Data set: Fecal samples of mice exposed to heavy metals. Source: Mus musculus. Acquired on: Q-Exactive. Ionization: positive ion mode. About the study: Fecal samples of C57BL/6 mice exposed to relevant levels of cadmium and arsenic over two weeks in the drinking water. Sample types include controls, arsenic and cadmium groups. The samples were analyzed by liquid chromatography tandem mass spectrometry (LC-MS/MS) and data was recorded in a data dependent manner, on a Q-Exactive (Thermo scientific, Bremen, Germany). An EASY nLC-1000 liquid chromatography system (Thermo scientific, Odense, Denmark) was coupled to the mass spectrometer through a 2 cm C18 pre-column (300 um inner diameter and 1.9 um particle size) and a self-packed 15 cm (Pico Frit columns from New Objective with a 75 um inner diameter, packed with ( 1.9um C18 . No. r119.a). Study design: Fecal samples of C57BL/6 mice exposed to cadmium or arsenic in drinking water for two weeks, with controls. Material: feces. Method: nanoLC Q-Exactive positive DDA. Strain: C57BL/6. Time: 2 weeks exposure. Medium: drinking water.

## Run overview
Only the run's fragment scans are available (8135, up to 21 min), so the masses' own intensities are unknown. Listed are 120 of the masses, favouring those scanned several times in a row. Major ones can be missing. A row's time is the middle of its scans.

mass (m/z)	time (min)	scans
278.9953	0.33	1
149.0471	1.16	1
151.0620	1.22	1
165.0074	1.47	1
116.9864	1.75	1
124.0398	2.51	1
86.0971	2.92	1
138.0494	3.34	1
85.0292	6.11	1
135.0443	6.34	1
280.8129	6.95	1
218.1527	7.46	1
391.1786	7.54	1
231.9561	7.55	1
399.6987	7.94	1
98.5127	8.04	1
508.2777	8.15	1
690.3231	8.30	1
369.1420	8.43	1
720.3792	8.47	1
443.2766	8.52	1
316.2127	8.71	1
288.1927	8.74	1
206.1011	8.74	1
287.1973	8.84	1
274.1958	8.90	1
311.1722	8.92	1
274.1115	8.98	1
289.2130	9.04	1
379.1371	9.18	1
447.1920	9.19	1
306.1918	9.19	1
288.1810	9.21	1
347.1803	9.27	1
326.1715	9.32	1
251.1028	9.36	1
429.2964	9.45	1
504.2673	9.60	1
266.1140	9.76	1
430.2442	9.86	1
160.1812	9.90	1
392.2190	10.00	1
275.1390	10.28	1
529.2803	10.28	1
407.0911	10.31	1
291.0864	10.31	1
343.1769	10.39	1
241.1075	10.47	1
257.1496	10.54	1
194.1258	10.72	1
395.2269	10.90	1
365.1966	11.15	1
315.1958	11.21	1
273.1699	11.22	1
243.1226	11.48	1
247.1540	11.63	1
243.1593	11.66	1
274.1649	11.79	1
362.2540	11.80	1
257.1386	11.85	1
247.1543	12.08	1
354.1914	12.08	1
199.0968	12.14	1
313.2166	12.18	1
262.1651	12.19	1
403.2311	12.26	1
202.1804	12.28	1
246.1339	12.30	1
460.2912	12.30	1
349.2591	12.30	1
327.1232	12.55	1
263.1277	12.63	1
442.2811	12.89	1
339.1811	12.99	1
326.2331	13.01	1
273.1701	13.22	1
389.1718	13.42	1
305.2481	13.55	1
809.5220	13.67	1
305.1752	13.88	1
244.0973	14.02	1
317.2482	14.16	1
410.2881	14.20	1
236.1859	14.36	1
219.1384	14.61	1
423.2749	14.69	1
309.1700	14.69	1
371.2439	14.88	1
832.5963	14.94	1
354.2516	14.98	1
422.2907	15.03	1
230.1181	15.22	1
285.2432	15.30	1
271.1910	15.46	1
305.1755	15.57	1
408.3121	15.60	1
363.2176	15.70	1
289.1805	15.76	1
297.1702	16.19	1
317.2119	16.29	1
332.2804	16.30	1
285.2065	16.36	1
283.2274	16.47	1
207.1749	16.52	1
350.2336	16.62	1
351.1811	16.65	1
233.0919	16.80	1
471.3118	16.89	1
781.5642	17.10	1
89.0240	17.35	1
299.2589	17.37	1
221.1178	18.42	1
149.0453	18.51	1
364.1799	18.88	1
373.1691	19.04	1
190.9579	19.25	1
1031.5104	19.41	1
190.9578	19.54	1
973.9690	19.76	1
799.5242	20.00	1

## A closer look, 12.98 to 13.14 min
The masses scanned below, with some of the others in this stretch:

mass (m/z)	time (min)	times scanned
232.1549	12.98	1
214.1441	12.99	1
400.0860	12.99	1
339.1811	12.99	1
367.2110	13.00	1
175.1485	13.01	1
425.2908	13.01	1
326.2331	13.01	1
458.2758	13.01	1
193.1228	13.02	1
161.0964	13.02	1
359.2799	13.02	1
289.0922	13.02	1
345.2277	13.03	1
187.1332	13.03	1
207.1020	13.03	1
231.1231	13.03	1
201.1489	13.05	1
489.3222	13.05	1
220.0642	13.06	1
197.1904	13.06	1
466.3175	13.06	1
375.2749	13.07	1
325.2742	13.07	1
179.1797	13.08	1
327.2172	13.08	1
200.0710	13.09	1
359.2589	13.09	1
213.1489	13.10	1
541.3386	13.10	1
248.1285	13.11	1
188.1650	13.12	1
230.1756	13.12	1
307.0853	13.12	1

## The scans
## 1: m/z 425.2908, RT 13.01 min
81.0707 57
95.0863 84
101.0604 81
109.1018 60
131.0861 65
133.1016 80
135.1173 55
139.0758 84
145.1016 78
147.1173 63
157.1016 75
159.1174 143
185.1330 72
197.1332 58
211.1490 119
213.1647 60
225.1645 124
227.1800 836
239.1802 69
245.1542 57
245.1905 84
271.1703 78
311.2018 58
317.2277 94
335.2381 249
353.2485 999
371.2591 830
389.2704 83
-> C24H41O6+; most likely C24H40O6 as [M+H]+. No structure assigned. (p = 0.96). Class: Steroids and steroid derivatives.
Ranked candidates for C24H40O6 [M+H]+:
- CC(CCC(=O)O)C1CCC2C3C(O)C(O)C4CC(O)CCC4(C)C3CC(O)C12C 0.17
- CC(CCC(=O)O)C1(O)CCC2C3C(O)CC4CC(O)CCC4(C)C3CC(O)C21C 0.12
- CC(CCC(=O)O)C1C(O)CC2C3C(O)CC4CC(O)CCC4(C)C3CC(O)C21C 0.08
- 1beta-Hydroxycholic acid, CC(CCC(=O)O)C1CCC2C3C(O)CC4CC(O)CC(O)C4(C)C3CC(O)C12C 0.08
- none of these 0.55
Peaks:
- 389.2704 C24H37O4+ loss of 2 H2O
- 371.2591 C24H35O3+ loss of 3 H2O
- 353.2485 C24H33O2+
- 335.2381 C24H31O+
- 311.2018 C21H27O2+
- 245.1905 C17H25O+
- 227.1800 C17H23+
- 225.1645 C17H21+
- 213.1647 C16H21+
- 211.1490 C16H19+
- 197.1332 C15H17+
- 185.1330 C14H17+
- 159.1174 C12H15+
- 157.1016 C12H13+
- 147.1173 C11H15+
- 145.1016 C11H13+
- 139.0758 C8H11O2+
- 135.1173 C10H15+
- 133.1016 C10H13+
- 131.0861 C10H11+
- 109.1018 C8H13+
- 101.0604 C5H9O2+
- 95.0863 C7H11+
- 81.0707 C6H9+

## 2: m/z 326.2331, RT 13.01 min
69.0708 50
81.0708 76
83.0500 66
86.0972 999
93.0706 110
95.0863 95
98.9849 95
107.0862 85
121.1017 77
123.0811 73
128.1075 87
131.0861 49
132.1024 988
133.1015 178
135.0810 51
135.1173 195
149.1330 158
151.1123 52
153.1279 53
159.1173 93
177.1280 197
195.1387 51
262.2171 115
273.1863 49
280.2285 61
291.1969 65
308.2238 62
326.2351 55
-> Ion formula C18H32NO4+; adduct and structure open. (p = 1.00). Class: Carboxylic acids and derivatives.
Ranked candidates for C18H31NO4 [M+H]+:
- N-<9,10-dihydrojasmonoyl>-(S)-isoleucine, CCCCCC1C(=O)CCC1CC(=O)NC(C(=O)O)C(C)CC 0.21
- none of these 0.79
Peaks:
- 326.2351 precursor
- 308.2238 C18H30NO3+ loss of H2O
- 291.1969 C18H27O3+ loss of H2O + NH3
- 280.2285 C17H30NO2+ loss of CH2O2
- 273.1863 C18H25O2+ loss of 2 H2O + NH3
- 262.2171 C17H28NO+ loss of CH2O2 + H2O
- 195.1387 C12H19O2+
- 177.1280 C12H17O+
- 159.1173 C12H15+
- 153.1279 C10H17O+
- 151.1123 C10H15O+
- 149.1330 C11H17+
- 135.1173 C10H15+
- 135.0810 C9H11O+
- 133.1015 C10H13+
- 132.1024 C6H14NO2+
- 131.0861 C10H11+
- 128.1075 C7H14NO+
- 123.0811 C8H11O+
- 121.1017 C9H13+
- 107.0862 C8H11+
- 95.0863 C7H11+
- 93.0706 C7H9+
- 86.0972 C5H12N+
- 83.0500 C5H7O+
- 81.0708 C6H9+
- 69.0708 C5H9+

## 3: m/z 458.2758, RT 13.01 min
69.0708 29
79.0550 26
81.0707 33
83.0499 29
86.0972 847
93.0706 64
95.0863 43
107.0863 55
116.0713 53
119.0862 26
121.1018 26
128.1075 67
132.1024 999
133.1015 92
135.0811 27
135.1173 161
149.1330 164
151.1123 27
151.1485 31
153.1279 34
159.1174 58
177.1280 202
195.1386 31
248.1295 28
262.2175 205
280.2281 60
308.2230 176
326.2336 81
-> Ion formula C23H40NO8+; adduct and structure open. (p = 0.98). Class: Carboxylic acids and derivatives.
Peaks:
- 326.2336 C18H32NO4+
- 308.2230 C18H30NO3+
- 280.2281 C17H30NO2+
- 262.2175 C17H28NO+
- 177.1280 C12H17O+
- 159.1174 C12H15+
- 149.1330 C11H17+
- 135.1173 C10H15+
- 133.1015 C10H13+
- 132.1024 C6H14NO2+
- 128.1075 C7H14NO+
- 116.0713 C5H10NO2+
- 107.0863 C8H11+
- 95.0863 C7H11+
- 93.0706 C7H9+
- 86.0972 C5H12N+

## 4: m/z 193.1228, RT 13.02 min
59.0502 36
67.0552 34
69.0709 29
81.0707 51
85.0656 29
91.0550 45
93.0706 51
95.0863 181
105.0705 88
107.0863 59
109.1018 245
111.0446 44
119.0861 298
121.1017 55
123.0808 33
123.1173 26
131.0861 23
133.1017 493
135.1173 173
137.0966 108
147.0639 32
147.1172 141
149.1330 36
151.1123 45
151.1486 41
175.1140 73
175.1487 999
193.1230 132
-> Ion formula C12H17O2+; adduct and structure open. (p = 1.00).
Peaks:
- 193.1230 precursor
- 151.1123 C10H15O+ loss of C2H2O
- 147.1172 C11H15+ loss of CH2O2
- 137.0966 C9H13O+ loss of C3H4O
- 135.1173 C10H15+ loss of C2H2O2
- 133.1017 C10H13+ loss of C2H4O2
- 121.1017 C9H13+ loss of C3H4O2
- 119.0861 C9H11+ loss of C3H6O2
- 111.0446 C6H7O2+ loss of C6H10
- 109.1018 C8H13+ loss of C4H4O2
- 107.0863 C8H11+ loss of C4H6O2
- 105.0705 C8H9+ loss of C4H8O2
- 95.0863 C7H11+ loss of C5H6O2
- 93.0706 C7H9+
- 91.0550 C7H7+
- 81.0707 C6H9+

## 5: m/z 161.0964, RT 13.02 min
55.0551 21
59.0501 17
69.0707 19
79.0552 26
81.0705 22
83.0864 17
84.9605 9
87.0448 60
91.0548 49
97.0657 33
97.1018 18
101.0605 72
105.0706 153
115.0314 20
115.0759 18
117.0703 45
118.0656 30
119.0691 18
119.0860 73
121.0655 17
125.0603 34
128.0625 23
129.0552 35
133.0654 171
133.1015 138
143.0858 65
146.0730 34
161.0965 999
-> Ion formula C11H13O+; adduct and structure open. (p = 0.99).
Peaks:
- 161.0965 precursor
- 146.0730 C10H10O+•
- 143.0858 C11H11+ loss of H2O
- 133.1015 C10H13+ loss of CO
- 133.0654 C9H9O+ loss of C2H4
- 128.0625 C10H8+•
- 121.0655 C8H9O+ loss of C3H4
- 119.0860 C9H11+ loss of C2H2O
- 117.0703 C9H9+ loss of C2H4O
- 105.0706 C8H9+ loss of C3H4O
- 97.0657 C6H9O+ loss of C5H4
- 91.0548 C7H7+ loss of C4H6O
- 81.0705 C6H9+ loss of C5H4O
- 79.0552 C6H7+ loss of C5H6O
- 69.0707 C5H9+ loss of C6H4O
- 59.0501 C3H7O+
- 55.0551 C4H7+

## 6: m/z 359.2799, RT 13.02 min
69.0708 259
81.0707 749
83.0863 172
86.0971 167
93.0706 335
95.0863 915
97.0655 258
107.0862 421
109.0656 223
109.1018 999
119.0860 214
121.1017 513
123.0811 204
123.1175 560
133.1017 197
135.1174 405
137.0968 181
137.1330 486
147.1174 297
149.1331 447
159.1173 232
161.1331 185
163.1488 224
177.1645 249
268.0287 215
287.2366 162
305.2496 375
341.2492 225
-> Mass differences fit 3 H2O to 305.2496. Low-mass fragments fit 159.1173 C12H15+, 149.1331 C11H17+, 147.1174 C11H15+, 137.1330 C10H17+, 137.0968 C9H13O+, 135.1174 C10H15+, 133.1017 C10H13+, 123.1175 C9H15+, 123.0811 C8H11O+, 121.1017 C9H13+, 119.0860 C9H11+, 109.1018 C8H13+, 109.0656 C7H9O+, 107.0862 C8H11+, 97.0655 C6H9O+, 95.0863 C7H11+, 93.0706 C7H9+, 86.0971 C5H12N+, 83.0863 C6H11+, 81.0707 C6H9+, 69.0708 C5H9+. Formula: undetermined. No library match.

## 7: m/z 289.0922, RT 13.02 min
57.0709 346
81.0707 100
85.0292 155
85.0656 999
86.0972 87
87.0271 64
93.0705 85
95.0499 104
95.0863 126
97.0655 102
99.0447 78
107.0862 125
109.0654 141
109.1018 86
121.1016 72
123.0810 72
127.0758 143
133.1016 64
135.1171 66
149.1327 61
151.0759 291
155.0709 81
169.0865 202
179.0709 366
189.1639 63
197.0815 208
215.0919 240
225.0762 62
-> Best ion formula, uncertain: C12H17O8+. (p = 0.89).
Peaks:
- 225.0762 C11H13O5+ loss of CH2O2 + H2O
- 215.0919 C10H15O5+ loss of C2H2O3
- 197.0815 C10H13O4+ loss of C2H4O4
- 179.0709 C10H11O3+
- 169.0865 C9H13O3+
- 155.0709 C8H11O3+
- 151.0759 C9H11O2+
- 133.1016 C10H13+
- 127.0758 C7H11O2+
- 123.0810 C8H11O+
- 121.1016 C9H13+
- 109.1018 C8H13+
- 109.0654 C7H9O+
- 107.0862 C8H11+
- 99.0447 C5H7O2+
- 97.0655 C6H9O+
- 95.0863 C7H11+
- 95.0499 C6H7O+
- 93.0705 C7H9+
- 85.0656 C5H9O+
- 85.0292 C4H5O2+
- 81.0707 C6H9+
- 57.0709 C4H9+

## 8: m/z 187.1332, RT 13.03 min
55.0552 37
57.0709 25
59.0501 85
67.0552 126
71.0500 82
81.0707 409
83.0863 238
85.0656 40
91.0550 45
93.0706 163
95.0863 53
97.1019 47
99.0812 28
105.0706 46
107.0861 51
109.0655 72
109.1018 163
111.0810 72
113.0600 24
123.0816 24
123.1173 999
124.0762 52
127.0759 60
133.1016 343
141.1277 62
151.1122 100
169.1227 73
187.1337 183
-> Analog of 3-hydroxy-8-undecenoic acid (CCC=CCCCCC(O)CC(=O)O); mass difference -14.0157, -CH2. Ion C10H19O3+, neutral C10H18O3. Treat the relationship as a lead only.
Peaks:
- 187.1337 precursor
- 169.1227 C10H17O2+ loss of H2O
- 151.1122 C10H15O+ loss of 2 H2O
- 141.1277 C9H17O+ loss of CH2O2
- 133.1016 C10H13+ loss of 3 H2O
- 127.0759 C7H11O2+ loss of C3H8O
- 123.1173 C9H15+ loss of CH2O2 + H2O
- 123.0816 C8H11O+
- 113.0600 C6H9O2+ loss of C4H10O
- 109.1018 C8H13+ loss of C2H6O3
- 109.0655 C7H9O+
- 107.0861 C8H11+
- 105.0706 C8H9+
- 97.1019 C7H13+ loss of C3H6O3
- 95.0863 C7H11+ loss of C3H8O3
- 93.0706 C7H9+
- 91.0550 C7H7+
- 85.0656 C5H9O+
- 83.0863 C6H11+
- 81.0707 C6H9+
- 71.0500 C4H7O+
- 67.0552 C5H7+
- 59.0501 C3H7O+
- 57.0709 C4H9+
- 55.0552 C4H7+

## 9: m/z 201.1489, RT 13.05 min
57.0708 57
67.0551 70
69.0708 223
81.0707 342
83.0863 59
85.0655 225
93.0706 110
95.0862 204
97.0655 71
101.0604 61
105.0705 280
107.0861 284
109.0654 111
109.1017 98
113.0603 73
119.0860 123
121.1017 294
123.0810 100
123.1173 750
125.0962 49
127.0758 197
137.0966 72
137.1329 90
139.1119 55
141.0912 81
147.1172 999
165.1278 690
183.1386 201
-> Ion formula C11H21O3+; adduct and structure open. (p = 1.00).
Peaks:
- 183.1386 C11H19O2+ loss of H2O
- 165.1278 C11H17O+ loss of 2 H2O
- 147.1172 C11H15+ loss of 3 H2O
- 141.0912 C8H13O2+ loss of C3H8O
- 139.1119 C9H15O+ loss of C2H6O2
- 137.1329 C10H17+ loss of CH2O2 + H2O
- 137.0966 C9H13O+
- 127.0758 C7H11O2+ loss of C4H10O
- 125.0962 C8H13O+ loss of C3H8O2
- 123.1173 C9H15+ loss of C2H6O3
- 123.0810 C8H11O+
- 121.1017 C9H13+
- 119.0860 C9H11+
- 113.0603 C6H9O2+ loss of C5H12O
- 109.1017 C8H13+ loss of C3H8O3
- 109.0654 C7H9O+
- 107.0861 C8H11+
- 105.0705 C8H9+
- 101.0604 C5H9O2+
- 97.0655 C6H9O+
- 95.0862 C7H11+
- 93.0706 C7H9+
- 85.0655 C5H9O+
- 83.0863 C6H11+
- 81.0707 C6H9+
- 69.0708 C5H9+
- 67.0551 C5H7+
- 57.0708 C4H9+

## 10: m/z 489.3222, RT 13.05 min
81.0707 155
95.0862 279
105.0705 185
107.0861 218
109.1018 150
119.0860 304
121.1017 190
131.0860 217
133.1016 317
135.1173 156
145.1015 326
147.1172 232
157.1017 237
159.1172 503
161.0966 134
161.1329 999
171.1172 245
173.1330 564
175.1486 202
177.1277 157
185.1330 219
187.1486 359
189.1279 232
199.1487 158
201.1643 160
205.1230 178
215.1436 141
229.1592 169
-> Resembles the [M+H]+ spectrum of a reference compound (CC1CCC2(C(=O)O)CCC3(C)C(=CCC4C5(C)C(O)C(O)C(O)C(C)(C)C5CCC43C)C2C1(C)O, m/z 505.3524); the precursor differs by -CH4. Formula C29H44O6, [M+H]+. Treat the relationship as a lead only.
Peaks:
- 229.1592 C16H21O+
- 215.1436 C15H19O+
- 201.1643 C15H21+
- 199.1487 C15H19+
- 189.1279 C13H17O+
- 187.1486 C14H19+
- 185.1330 C14H17+
- 175.1486 C13H19+
- 173.1330 C13H17+
- 171.1172 C13H15+
- 161.1329 C12H17+
- 159.1172 C12H15+
- 157.1017 C12H13+
- 147.1172 C11H15+
- 145.1015 C11H13+
- 135.1173 C10H15+
- 133.1016 C10H13+
- 131.0860 C10H11+
- 121.1017 C9H13+
- 119.0860 C9H11+
- 107.0861 C8H11+
- 105.0705 C8H9+
- 95.0862 C7H11+

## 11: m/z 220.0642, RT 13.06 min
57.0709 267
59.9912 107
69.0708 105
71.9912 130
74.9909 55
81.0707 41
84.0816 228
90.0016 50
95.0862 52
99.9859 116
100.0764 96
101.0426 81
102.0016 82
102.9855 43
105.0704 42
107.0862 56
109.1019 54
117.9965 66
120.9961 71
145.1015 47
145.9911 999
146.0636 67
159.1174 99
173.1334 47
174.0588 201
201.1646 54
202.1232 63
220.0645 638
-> C8H14NO4S+; most likely C8H13NO4S as [M+H]+. No structure assigned. (p = 0.90).
Peaks:
- 220.0645 precursor
- 174.0588 C7H12NO2S+ loss of CH2O2
- 146.0636 C6H12NOS+ loss of C2H2O3
- 145.9911 C4H4NO3S+ loss of C4H10O
- 120.9961 C3H5O3S+ loss of C5H9NO
- 117.9965 C3H4NO2S+
- 109.1019 C8H13+
- 107.0862 C8H11+
- 105.0704 C8H9+
- 102.9855 C3H3O2S+
- 102.0016 C3H4NOS+
- 101.0426 C5H9S+
- 100.0764 C5H10NO+
- 99.9859 C3H2NOS+
- 95.0862 C7H11+
- 90.0016 C2H4NOS+
- 84.0816 C5H10N+
- 81.0707 C6H9+
- 74.9909 C2H3OS+
- 71.9912 C2H2NS+
- 69.0708 C5H9+
- 59.9912 CH2NS+
- 57.0709 C4H9+

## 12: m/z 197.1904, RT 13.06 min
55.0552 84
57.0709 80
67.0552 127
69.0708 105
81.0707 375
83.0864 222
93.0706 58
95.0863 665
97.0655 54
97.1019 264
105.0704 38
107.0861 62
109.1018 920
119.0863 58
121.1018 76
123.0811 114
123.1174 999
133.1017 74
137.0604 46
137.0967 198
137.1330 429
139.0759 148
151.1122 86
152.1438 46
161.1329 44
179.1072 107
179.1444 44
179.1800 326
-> C13H25O+; most likely C13H24O as [M+H]+. No structure assigned. (p = 0.96).
Ranked candidates for C13H24O [M+H]+:
- 4-(2,6,6-Trimethyl-1-cyclohexenyl)-2-butanol, CC1=C(CCC(C)O)C(C)(C)CCC1 0.10
- 2,6-dimethyl-2-(4-methylpent-4-enyl)oxane, C=C(C)CCCC1(C)CCCC(C)O1 0.06
- none of these 0.84
Peaks:
- 179.1800 C13H23+ loss of H2O
- 137.1330 C10H17+ loss of C3H8O
- 123.1174 C9H15+ loss of C4H10O
- 109.1018 C8H13+ loss of C5H12O
- 107.0861 C8H11+
- 97.1019 C7H13+
- 97.0655 C6H9O+
- 95.0863 C7H11+
- 93.0706 C7H9+
- 83.0864 C6H11+
- 81.0707 C6H9+
- 69.0708 C5H9+
- 67.0552 C5H7+
- 57.0709 C4H9+
- 55.0552 C4H7+

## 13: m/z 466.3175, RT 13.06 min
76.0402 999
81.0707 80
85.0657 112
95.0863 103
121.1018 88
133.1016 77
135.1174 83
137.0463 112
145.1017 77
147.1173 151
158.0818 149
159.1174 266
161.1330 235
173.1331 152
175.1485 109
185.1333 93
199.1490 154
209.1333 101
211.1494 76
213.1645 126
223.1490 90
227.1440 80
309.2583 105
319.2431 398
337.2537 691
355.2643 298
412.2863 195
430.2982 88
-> Tentatively glycohyocholic acid, CC(CCC(=O)NCC(=O)O)C1CCC2C3C(O)C(O)C4CC(O)CCC4(C)C3CCC12C (C26H43NO6, [M+H]+). (p = 0.68). Class: Steroids and steroid derivatives.
Ranked candidates for C26H43NO6 [M+H]+:
- glycohyocholic acid, CC(CCC(=O)NCC(=O)O)C1CCC2C3C(O)C(O)C4CC(O)CCC4(C)C3CCC12C 0.68
- none of these 0.32
Peaks:
- 430.2982 C26H40NO4+ loss of 2 H2O
- 412.2863 C26H38NO3+ loss of 3 H2O
- 355.2643 C24H35O2+
- 337.2537 C24H33O+
- 319.2431 C24H31+
- 309.2583 C23H33+
- 227.1440 C16H19O+
- 223.1490 C17H19+
- 213.1645 C16H21+
- 211.1494 C16H19+
- 209.1333 C16H17+
- 199.1490 C15H19+
- 185.1333 C14H17+
- 175.1485 C13H19+
- 173.1331 C13H17+
- 161.1330 C12H17+
- 159.1174 C12H15+
- 158.0818 C7H12NO3+
- 147.1173 C11H15+
- 145.1017 C11H13+
- 135.1174 C10H15+
- 133.1016 C10H13+
- 121.1018 C9H13+
- 95.0863 C7H11+
- 85.0657 C5H9O+
- 81.0707 C6H9+
- 76.0402 C2H6NO2+

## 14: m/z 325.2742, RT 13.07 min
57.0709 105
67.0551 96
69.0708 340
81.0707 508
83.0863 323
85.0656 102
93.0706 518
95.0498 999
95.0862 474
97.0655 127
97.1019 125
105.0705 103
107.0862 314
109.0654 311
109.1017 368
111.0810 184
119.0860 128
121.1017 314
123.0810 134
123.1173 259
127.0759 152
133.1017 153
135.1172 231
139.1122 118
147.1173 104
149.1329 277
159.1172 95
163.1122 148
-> Ion formula C20H37O3+; adduct and structure open. (p = 1.00).
Peaks:
- 163.1122 C11H15O+
- 159.1172 C12H15+
- 149.1329 C11H17+
- 147.1173 C11H15+
- 139.1122 C9H15O+
- 135.1172 C10H15+
- 133.1017 C10H13+
- 127.0759 C7H11O2+
- 123.1173 C9H15+
- 123.0810 C8H11O+
- 121.1017 C9H13+
- 119.0860 C9H11+
- 111.0810 C7H11O+
- 109.1017 C8H13+
- 109.0654 C7H9O+
- 107.0862 C8H11+
- 105.0705 C8H9+
- 97.1019 C7H13+
- 97.0655 C6H9O+
- 95.0862 C7H11+
- 95.0498 C6H7O+
- 93.0706 C7H9+
- 85.0656 C5H9O+
- 83.0863 C6H11+
- 81.0707 C6H9+
- 69.0708 C5H9+
- 67.0551 C5H7+
- 57.0709 C4H9+

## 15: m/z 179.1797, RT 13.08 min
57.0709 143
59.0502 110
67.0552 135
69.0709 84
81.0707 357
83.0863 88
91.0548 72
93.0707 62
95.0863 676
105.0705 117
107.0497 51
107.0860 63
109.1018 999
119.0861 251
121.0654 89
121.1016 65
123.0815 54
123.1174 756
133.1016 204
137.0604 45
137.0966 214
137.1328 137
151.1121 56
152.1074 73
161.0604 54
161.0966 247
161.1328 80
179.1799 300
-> Elutes with scan 12, and together they fit one molecule, C13H24O, as [M+H]+ there and [M+H-H2O]+ here. That would make the ion C13H23+.
Peaks:
- 179.1799 precursor
- 137.1328 C10H17+ loss of C3H6
- 123.1174 C9H15+ loss of C4H8
- 121.1016 C9H13+ loss of C4H10
- 109.1018 C8H13+ loss of C5H10
- 107.0860 C8H11+ loss of C5H12
- 95.0863 C7H11+ loss of C6H12
- 93.0707 C7H9+ loss of C6H14
- 83.0863 C6H11+ loss of C7H12
- 81.0707 C6H9+ loss of C7H14
- 69.0709 C5H9+
- 67.0552 C5H7+
- 57.0709 C4H9+

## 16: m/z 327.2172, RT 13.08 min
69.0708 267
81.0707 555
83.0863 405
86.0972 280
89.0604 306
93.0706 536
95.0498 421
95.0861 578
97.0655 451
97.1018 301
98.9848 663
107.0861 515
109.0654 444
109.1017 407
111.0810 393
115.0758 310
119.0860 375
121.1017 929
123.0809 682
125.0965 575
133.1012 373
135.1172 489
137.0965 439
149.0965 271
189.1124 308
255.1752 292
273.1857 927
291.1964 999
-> Mass differences fit 2 H2O to 291.1964, 3 H2O to 273.1857. Low-mass fragments fit 135.1172 C10H15+, 133.1012 C10H13+, 121.1017 C9H13+, 119.0860 C9H11+, 115.0758 C6H11O2+, 111.0810 C7H11O+, 109.1017 C8H13+, 109.0654 C7H9O+, 107.0861 C8H11+, 97.1018 C7H13+, 97.0655 C6H9O+, 95.0861 C7H11+, 95.0498 C6H7O+, 93.0706 C7H9+, 89.0604 C4H9O2+, 86.0972 C5H12N+, 83.0863 C6H11+, 81.0707 C6H9+, 69.0708 C5H9+. Formula: undetermined. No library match.

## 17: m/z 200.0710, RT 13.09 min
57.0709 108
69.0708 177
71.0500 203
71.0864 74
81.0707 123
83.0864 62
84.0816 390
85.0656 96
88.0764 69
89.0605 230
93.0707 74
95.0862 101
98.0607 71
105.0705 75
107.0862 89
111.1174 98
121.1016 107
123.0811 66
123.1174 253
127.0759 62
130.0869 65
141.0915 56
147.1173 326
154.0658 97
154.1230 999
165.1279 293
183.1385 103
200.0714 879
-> Low-mass fragments fit 123.0811 C8H11O+, 121.1016 C9H13+, 105.0705 C8H9+, 89.0605 C4H9O2+, 88.0764 C4H10NO+, 81.0707 C6H9+, 71.0500 C4H7O+, 69.0708 C5H9+, 57.0709 C4H9+. Formula: undetermined. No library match.

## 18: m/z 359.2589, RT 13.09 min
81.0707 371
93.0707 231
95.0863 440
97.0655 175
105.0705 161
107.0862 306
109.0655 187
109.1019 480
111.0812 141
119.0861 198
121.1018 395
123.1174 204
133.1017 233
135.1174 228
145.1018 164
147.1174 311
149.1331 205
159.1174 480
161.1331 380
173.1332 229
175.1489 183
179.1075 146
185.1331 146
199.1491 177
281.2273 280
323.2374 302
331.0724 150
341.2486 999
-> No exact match. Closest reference: Muricholic acid, CC(CCC(=O)O)C1CCC2C3C(O)C(O)C4CC(O)CCC4(C)C3CCC12C ([M+H-2H2O]+ 373.2737), shifted by -14.0157 (-CH2). Ion formula C23H35O3+. Treat the relationship as a lead only.
Peaks:
- 341.2486 C23H33O2+ loss of H2O
- 323.2374 C23H31O+ loss of 2 H2O
- 199.1491 C15H19+
- 185.1331 C14H17+
- 179.1075 C11H15O2+
- 175.1489 C13H19+
- 173.1332 C13H17+
- 161.1331 C12H17+
- 159.1174 C12H15+
- 149.1331 C11H17+
- 147.1174 C11H15+
- 145.1018 C11H13+
- 135.1174 C10H15+
- 133.1017 C10H13+
- 121.1018 C9H13+
- 119.0861 C9H11+
- 109.1019 C8H13+
- 109.0655 C7H9O+
- 107.0862 C8H11+
- 105.0705 C8H9+
- 95.0863 C7H11+
- 93.0707 C7H9+
- 81.0707 C6H9+

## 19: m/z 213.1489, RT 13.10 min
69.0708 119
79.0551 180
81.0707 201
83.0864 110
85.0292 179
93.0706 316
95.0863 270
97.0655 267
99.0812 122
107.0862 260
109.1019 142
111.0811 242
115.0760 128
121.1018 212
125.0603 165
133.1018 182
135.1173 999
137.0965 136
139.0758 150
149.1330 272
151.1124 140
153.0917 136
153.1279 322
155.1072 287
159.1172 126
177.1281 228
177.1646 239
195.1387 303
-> Ion formula C12H21O3+; adduct and structure open. (p = 1.00).
Peaks:
- 195.1387 C12H19O2+ loss of H2O
- 177.1281 C12H17O+ loss of 2 H2O
- 159.1172 C12H15+ loss of 3 H2O
- 155.1072 C9H15O2+ loss of C3H6O
- 153.1279 C10H17O+ loss of C2H4O2
- 153.0917 C9H13O2+ loss of C3H8O
- 151.1124 C10H15O+ loss of C2H6O2
- 149.1330 C11H17+ loss of CH2O2 + H2O
- 139.0758 C8H11O2+ loss of C4H10O
- 137.0965 C9H13O+ loss of C3H8O2
- 135.1173 C10H15+ loss of C2H6O3
- 133.1018 C10H13+
- 125.0603 C7H9O2+ loss of C5H12O
- 121.1018 C9H13+ loss of C3H8O3
- 115.0760 C6H11O2+ loss of C6H10O
- 111.0811 C7H11O+
- 109.1019 C8H13+
- 107.0862 C8H11+
- 99.0812 C6H11O+
- 97.0655 C6H9O+
- 95.0863 C7H11+
- 93.0706 C7H9+
- 85.0292 C4H5O2+
- 83.0864 C6H11+
- 81.0707 C6H9+
- 79.0551 C6H7+
- 69.0708 C5H9+

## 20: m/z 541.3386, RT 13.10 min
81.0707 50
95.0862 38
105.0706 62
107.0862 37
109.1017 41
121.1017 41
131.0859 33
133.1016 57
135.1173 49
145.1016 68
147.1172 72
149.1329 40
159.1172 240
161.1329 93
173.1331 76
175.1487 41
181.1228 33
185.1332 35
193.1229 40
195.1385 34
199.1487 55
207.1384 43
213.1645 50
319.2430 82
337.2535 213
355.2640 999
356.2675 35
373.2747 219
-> C29H49O9+; most likely C29H48O9 as [M+H]+. No structure assigned. Some main peaks are unassigned, so the spectrum may be mixed.

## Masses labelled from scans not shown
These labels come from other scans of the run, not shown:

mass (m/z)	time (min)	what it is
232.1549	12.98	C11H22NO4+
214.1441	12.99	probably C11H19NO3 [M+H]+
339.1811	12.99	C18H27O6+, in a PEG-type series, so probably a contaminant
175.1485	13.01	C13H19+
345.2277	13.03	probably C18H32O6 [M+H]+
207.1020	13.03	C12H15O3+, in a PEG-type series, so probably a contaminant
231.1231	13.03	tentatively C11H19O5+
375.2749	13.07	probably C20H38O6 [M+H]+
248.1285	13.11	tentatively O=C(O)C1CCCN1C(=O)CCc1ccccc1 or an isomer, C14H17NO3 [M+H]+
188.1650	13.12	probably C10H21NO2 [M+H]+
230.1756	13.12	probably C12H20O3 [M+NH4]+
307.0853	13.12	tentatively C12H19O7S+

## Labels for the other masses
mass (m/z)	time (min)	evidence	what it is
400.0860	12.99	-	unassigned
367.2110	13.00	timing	probably [M+Na]+ of the molecule that gives 345.2277 (C18H32O6)
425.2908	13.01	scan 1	probably C24H40O6 [M+H]+
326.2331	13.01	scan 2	C18H32NO4+
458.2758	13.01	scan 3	C23H40NO8+
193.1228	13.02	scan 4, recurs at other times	C12H17O2+ (perhaps background, or a peak's tail)
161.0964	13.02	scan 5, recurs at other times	C11H13O+ (perhaps background, or a peak's tail)
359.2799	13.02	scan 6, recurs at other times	unassigned (perhaps background, or a peak's tail)
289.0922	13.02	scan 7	tentatively C12H17O8+
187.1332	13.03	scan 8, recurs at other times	C10H19O3+ (perhaps background, or a peak's tail)
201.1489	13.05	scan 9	C11H21O3+
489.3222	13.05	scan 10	probably C29H44O6 [M+H]+
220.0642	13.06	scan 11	probably C8H13NO4S [M+H]+
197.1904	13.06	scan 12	probably C13H24O [M+H]+
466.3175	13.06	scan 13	tentatively glycohyocholic acid, C26H43NO6 [M+H]+
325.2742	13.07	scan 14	C20H37O3+
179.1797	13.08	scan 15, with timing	probably [M+H-H2O]+ of the molecule that gives 197.1904 (C13H24O)
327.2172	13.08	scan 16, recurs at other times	unassigned (perhaps background, or a peak's tail)
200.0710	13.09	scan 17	unassigned
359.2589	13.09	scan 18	C23H35O3+
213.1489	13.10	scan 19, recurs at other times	C12H21O3+ (perhaps background, or a peak's tail)
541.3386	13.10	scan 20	probably C29H48O9 [M+H]+ (the spectrum may be mixed)

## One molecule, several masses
- At 13.03 min, 2 masses probably come from one molecule, C18H32O6: 345.2277 [M+H]+ and 367.2110 [M+Na]+.
- At 13.06 min, 2 masses probably come from one molecule, C13H24O: 197.1904 [M+H]+ and 179.1797 [M+H-H2O]+.